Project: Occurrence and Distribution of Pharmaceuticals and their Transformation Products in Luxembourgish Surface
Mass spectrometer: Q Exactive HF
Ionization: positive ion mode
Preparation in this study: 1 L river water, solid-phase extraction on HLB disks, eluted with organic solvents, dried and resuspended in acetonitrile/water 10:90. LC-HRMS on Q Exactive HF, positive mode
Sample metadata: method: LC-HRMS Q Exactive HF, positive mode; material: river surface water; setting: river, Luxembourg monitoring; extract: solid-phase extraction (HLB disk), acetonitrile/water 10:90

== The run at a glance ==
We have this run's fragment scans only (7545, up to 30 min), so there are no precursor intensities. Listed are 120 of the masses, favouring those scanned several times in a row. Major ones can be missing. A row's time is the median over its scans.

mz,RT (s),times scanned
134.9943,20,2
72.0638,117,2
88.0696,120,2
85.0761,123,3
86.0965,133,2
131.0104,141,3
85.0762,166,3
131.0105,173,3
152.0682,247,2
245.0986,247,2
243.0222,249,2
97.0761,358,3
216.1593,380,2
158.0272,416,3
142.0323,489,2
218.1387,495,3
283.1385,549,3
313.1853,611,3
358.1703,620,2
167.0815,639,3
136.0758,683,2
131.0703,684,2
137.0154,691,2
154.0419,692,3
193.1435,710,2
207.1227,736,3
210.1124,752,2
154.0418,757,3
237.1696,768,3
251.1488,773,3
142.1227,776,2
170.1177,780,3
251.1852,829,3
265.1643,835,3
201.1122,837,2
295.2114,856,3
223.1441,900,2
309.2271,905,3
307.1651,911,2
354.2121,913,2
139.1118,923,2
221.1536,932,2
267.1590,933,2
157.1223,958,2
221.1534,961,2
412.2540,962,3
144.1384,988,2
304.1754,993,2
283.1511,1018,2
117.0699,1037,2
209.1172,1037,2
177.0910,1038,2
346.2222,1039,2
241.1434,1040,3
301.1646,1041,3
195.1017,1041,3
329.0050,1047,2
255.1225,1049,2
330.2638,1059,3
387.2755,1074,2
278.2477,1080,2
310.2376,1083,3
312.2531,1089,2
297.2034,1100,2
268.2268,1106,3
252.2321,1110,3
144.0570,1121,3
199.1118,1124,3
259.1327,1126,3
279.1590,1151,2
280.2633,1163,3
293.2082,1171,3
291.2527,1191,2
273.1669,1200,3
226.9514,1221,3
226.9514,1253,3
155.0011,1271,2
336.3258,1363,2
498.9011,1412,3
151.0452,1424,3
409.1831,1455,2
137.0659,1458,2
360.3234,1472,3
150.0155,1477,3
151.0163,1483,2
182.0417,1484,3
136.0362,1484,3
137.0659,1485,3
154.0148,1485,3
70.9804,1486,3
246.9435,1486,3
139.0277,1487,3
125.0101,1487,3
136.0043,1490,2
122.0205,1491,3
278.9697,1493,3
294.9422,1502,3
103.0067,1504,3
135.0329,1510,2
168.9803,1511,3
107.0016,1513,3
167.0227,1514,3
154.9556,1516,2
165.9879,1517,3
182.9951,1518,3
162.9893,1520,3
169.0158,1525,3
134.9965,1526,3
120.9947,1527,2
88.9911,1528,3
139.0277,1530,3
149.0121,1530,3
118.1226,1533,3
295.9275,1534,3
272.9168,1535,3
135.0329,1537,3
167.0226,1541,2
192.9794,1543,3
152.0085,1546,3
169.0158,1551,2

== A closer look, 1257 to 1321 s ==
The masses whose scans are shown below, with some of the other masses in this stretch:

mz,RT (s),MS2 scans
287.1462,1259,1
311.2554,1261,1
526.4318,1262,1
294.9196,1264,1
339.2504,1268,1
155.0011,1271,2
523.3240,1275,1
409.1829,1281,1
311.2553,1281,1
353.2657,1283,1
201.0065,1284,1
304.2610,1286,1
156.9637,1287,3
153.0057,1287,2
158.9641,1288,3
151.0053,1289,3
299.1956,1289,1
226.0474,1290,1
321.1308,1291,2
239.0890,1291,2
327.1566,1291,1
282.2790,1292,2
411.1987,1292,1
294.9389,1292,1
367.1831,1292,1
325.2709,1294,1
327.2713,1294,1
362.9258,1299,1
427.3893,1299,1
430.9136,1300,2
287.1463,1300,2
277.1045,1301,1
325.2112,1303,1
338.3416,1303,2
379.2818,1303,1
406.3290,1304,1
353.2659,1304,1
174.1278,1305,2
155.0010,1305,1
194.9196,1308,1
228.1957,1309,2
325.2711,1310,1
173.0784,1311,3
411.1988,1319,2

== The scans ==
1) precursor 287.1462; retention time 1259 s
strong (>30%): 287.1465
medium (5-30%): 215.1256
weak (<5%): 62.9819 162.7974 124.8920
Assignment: C12H24NaO6+; most likely C12H24O6 as [M+Na]+. No structure assigned. Confidence 0.76.
Annotated peaks: 287.1465 = C12H24NaO6+ (precursor) | 215.1256 = C9H20NaO4+ (C3H4O2 lost)

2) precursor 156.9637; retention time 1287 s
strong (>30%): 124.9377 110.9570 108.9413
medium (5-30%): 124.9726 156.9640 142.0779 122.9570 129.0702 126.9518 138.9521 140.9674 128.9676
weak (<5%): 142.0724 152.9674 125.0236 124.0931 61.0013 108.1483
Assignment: Reads as inorganic or metal-containing ion. Confidence 0.80.

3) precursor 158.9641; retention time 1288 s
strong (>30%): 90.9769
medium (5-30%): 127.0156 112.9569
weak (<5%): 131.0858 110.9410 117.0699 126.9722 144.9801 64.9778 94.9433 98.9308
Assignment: Reads as salt cluster ion. Confidence 0.80.

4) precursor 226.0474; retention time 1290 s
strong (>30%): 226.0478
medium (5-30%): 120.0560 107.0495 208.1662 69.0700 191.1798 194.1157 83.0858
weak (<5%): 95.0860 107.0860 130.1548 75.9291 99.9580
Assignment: Small ions: 107.0495 C7H7O+, 69.0700 C5H9+.

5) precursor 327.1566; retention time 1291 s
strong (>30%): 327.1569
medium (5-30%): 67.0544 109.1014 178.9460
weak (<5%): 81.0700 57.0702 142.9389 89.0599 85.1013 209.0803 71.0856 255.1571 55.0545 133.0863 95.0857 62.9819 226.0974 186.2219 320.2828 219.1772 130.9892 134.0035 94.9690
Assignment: Small ions: 109.1014 C8H13+, 89.0599 C4H9O2+, 85.1013 C6H13+, 81.0700 C6H9+, 71.0856 C5H11+, 67.0544 C5H7+, 57.0702 C4H9+.

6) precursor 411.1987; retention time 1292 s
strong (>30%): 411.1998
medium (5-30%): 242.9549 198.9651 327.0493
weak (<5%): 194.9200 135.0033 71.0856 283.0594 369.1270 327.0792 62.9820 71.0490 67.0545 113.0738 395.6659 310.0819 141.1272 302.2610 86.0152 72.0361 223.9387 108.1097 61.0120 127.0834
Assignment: Small ions: 71.0856 C5H11+, 67.0545 C5H7+.

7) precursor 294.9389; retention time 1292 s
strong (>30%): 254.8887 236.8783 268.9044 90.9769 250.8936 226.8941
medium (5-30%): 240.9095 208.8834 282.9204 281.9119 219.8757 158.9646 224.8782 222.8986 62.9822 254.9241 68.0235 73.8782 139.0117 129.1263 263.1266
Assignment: Reads as salt cluster ion. Confidence 0.80.

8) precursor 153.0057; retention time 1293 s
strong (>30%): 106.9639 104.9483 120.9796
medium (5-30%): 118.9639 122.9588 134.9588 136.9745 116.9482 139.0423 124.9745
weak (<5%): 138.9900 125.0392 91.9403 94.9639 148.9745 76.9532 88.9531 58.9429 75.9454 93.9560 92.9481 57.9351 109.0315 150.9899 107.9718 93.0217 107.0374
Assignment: Reads as inorganic or metal-containing ion. Confidence 0.80.

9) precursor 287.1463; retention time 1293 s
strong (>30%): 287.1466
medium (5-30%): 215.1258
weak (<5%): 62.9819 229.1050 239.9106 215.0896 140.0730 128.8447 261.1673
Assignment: Ion formula probably C12H24NaO6+. Confidence 0.82.
Annotated peaks: 287.1466 = C12H24NaO6+ (precursor) | 229.1050 = C9H18NaO5+ (C3H6O lost) | 215.1258 = C9H20NaO4+ (C3H4O2 lost) | 215.0896 = C8H16NaO5+ (C4H8O lost)

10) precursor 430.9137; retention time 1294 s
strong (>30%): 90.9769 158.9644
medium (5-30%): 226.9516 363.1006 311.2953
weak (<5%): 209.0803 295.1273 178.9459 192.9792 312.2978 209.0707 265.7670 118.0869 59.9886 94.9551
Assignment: Reads as salt cluster ion. Confidence 0.80.

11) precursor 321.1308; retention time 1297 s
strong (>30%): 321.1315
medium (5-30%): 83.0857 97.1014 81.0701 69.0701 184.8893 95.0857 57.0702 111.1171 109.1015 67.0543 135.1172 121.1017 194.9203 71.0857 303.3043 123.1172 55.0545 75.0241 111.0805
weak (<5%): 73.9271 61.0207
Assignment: Small ions: 135.1172 C10H15+, 123.1172 C9H15+, 121.1017 C9H13+, 111.1171 C8H15+, 109.1015 C8H13+, 97.1014 C7H13+, 95.0857 C7H11+, 83.0857 C6H11+, 81.0701 C6H9+, 71.0857 C5H11+, 69.0701 C5H9+, 67.0543 C5H7+, 57.0702 C4H9+, 55.0545 C4H7+. Candidate ion formulas, none certain: C21H21OS+ 0.18.

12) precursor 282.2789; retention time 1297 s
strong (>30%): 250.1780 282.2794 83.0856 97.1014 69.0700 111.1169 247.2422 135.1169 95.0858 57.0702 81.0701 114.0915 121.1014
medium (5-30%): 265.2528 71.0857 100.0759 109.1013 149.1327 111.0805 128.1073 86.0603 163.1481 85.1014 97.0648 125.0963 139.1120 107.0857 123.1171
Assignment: Ion formula C18H36NO+; adduct and structure open. Confidence 0.99. Likely class: Fatty Acyls.
Annotated peaks: 282.2794 = C18H36NO+ (precursor) | 265.2528 = C18H33O+ (NH3 lost) | 247.2422 = C18H31+ (H2O + NH3 lost) | 149.1327 = C11H17+ | 139.1120 = C9H15O+ | 135.1169 = C10H15+ | 128.1073 = C7H14NO+ | 125.0963 = C8H13O+ | 123.1171 = C9H15+ | 121.1014 = C9H13+ | 114.0915 = C6H12NO+ | 111.1169 = C8H15+ | 111.0805 = C7H11O+ | 109.1013 = C8H13+ | 107.0857 = C8H11+ | 100.0759 = C5H10NO+ | 97.1014 = C7H13+ | 97.0648 = C6H9O+ | 95.0858 = C7H11+ | 86.0603 = C4H8NO+ | 85.1014 = C6H13+ | 83.0856 = C6H11+ | 81.0701 = C6H9+ | 71.0857 = C5H11+ | 69.0700 = C5H9+ | 57.0702 = C4H9+

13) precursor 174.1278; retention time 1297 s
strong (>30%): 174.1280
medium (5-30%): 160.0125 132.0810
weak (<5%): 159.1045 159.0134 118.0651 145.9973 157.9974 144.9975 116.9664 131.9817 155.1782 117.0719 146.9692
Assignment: Ion formula probably C12H16N+. The call may need more than this one scan.

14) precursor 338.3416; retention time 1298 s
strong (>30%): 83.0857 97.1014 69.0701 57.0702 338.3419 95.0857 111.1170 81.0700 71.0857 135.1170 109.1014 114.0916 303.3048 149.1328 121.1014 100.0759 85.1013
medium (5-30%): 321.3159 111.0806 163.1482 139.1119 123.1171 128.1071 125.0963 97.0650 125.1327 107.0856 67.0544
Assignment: C22H44NO+; most likely C22H43NO as [M+H]+. No structure assigned. Confidence 0.95. Likely class: Fatty Acyls.
Annotated peaks: 338.3419 = C22H44NO+ (precursor) | 321.3159 = C22H41O+ (NH3 lost) | 303.3048 = C22H39+ (H2O + NH3 lost) | 163.1482 = C12H19+ | 149.1328 = C11H17+ | 139.1119 = C9H15O+ | 135.1170 = C10H15+ | 128.1071 = C7H14NO+ | 125.1327 = C9H17+ | 125.0963 = C8H13O+ | 123.1171 = C9H15+ | 121.1014 = C9H13+ | 114.0916 = C6H12NO+ | 111.1170 = C8H15+ | 111.0806 = C7H11O+ | 109.1014 = C8H13+ | 107.0856 = C8H11+ | 100.0759 = C5H10NO+ | 97.1014 = C7H13+ | 97.0650 = C6H9O+ | 95.0857 = C7H11+ | 85.1013 = C6H13+ | 83.0857 = C6H11+ | 81.0700 = C6H9+ | 71.0857 = C5H11+ | 69.0701 = C5H9+ | 67.0544 = C5H7+ | 57.0702 = C4H9+

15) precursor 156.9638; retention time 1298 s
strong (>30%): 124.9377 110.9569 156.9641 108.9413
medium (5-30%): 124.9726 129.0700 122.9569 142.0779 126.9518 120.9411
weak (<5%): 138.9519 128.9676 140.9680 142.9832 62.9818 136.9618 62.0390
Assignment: Reads as inorganic or metal-containing ion. Confidence 0.80.

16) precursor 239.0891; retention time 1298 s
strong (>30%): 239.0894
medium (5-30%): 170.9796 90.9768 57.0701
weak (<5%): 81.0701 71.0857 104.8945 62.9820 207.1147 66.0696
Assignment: Small ions: 81.0701 C6H9+, 71.0857 C5H11+, 57.0701 C4H9+.

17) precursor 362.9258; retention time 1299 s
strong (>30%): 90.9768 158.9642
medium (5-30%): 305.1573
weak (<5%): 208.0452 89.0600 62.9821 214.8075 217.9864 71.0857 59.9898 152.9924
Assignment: Reads as salt cluster ion. Confidence 0.94.

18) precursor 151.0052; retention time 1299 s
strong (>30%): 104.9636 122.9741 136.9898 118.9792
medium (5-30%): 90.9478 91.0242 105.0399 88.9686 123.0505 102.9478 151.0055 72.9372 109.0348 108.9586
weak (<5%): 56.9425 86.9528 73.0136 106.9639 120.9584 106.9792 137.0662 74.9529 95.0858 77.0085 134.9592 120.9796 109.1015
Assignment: Reads as iron adduct ion (FeC3H11O3+). Confidence 0.97.

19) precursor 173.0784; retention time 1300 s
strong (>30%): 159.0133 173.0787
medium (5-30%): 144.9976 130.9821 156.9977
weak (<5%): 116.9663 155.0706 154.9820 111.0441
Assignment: Ion formula probably C6H14NaO4+. This ion alone may not settle the call. Some main peaks are unassigned, so the spectrum may be mixed.

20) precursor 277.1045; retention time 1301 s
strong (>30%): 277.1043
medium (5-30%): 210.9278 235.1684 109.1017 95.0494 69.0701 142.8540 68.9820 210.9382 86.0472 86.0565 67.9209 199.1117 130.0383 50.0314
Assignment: Ion formula probably C13H18NaO5+. A better scan would help confirm this.

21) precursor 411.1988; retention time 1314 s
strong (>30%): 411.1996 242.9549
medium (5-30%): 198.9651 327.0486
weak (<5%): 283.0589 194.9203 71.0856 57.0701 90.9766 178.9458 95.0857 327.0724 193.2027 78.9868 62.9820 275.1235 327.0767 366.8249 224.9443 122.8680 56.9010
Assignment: Small ions: 71.0856 C5H11+, 57.0701 C4H9+.

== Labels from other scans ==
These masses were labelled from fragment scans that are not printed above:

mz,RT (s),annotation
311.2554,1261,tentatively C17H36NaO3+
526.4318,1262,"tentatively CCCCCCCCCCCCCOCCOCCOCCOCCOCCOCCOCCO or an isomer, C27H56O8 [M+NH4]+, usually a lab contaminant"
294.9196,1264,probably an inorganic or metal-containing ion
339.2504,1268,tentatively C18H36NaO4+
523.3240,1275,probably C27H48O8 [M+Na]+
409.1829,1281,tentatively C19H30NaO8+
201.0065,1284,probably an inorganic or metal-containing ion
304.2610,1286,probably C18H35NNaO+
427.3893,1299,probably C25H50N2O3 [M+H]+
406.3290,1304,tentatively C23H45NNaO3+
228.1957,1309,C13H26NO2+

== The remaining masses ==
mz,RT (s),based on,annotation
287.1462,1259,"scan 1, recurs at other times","probably C12H24O6 [M+Na]+ (perhaps background, or a peak's tail)"
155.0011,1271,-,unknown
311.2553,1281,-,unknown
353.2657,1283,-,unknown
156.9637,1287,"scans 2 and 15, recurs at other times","probably an inorganic or metal-containing ion (perhaps background, or a peak's tail)"
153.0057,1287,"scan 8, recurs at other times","probably an inorganic or metal-containing ion (perhaps background, or a peak's tail)"
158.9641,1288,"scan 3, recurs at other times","probably a salt cluster ion (perhaps background, or a peak's tail)"
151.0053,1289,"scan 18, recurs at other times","probably an iron adduct ion (perhaps background, or a peak's tail)"
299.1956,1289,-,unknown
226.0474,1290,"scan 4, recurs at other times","unknown (perhaps background, or a peak's tail)"
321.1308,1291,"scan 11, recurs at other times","unknown (perhaps background, or a peak's tail)"
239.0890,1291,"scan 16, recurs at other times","unknown (perhaps background, or a peak's tail)"
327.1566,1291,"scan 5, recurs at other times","unknown (perhaps background, or a peak's tail)"
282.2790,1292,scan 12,C18H36NO+
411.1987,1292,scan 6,unknown
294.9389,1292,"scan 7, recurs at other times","probably a salt cluster ion (perhaps background, or a peak's tail)"
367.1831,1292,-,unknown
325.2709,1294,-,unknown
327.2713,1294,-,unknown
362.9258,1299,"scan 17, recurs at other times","probably a salt cluster ion (perhaps background, or a peak's tail)"
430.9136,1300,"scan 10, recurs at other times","probably a salt cluster ion (perhaps background, or a peak's tail)"
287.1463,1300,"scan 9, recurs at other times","tentatively C12H24NaO6+ (perhaps background, or a peak's tail)"
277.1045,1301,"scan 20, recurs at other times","tentatively C13H18NaO5+ (perhaps background, or a peak's tail)"
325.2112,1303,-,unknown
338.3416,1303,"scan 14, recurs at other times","probably C22H43NO [M+H]+ (perhaps background, or a peak's tail)"
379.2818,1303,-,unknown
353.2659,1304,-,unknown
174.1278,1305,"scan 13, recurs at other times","tentatively C12H16N+ (perhaps background, or a peak's tail)"
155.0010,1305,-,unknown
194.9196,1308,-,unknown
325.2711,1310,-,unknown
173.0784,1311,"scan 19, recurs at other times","tentatively C6H14NaO4+ (the spectrum may be mixed) (perhaps background, or a peak's tail)"
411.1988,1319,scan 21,unknown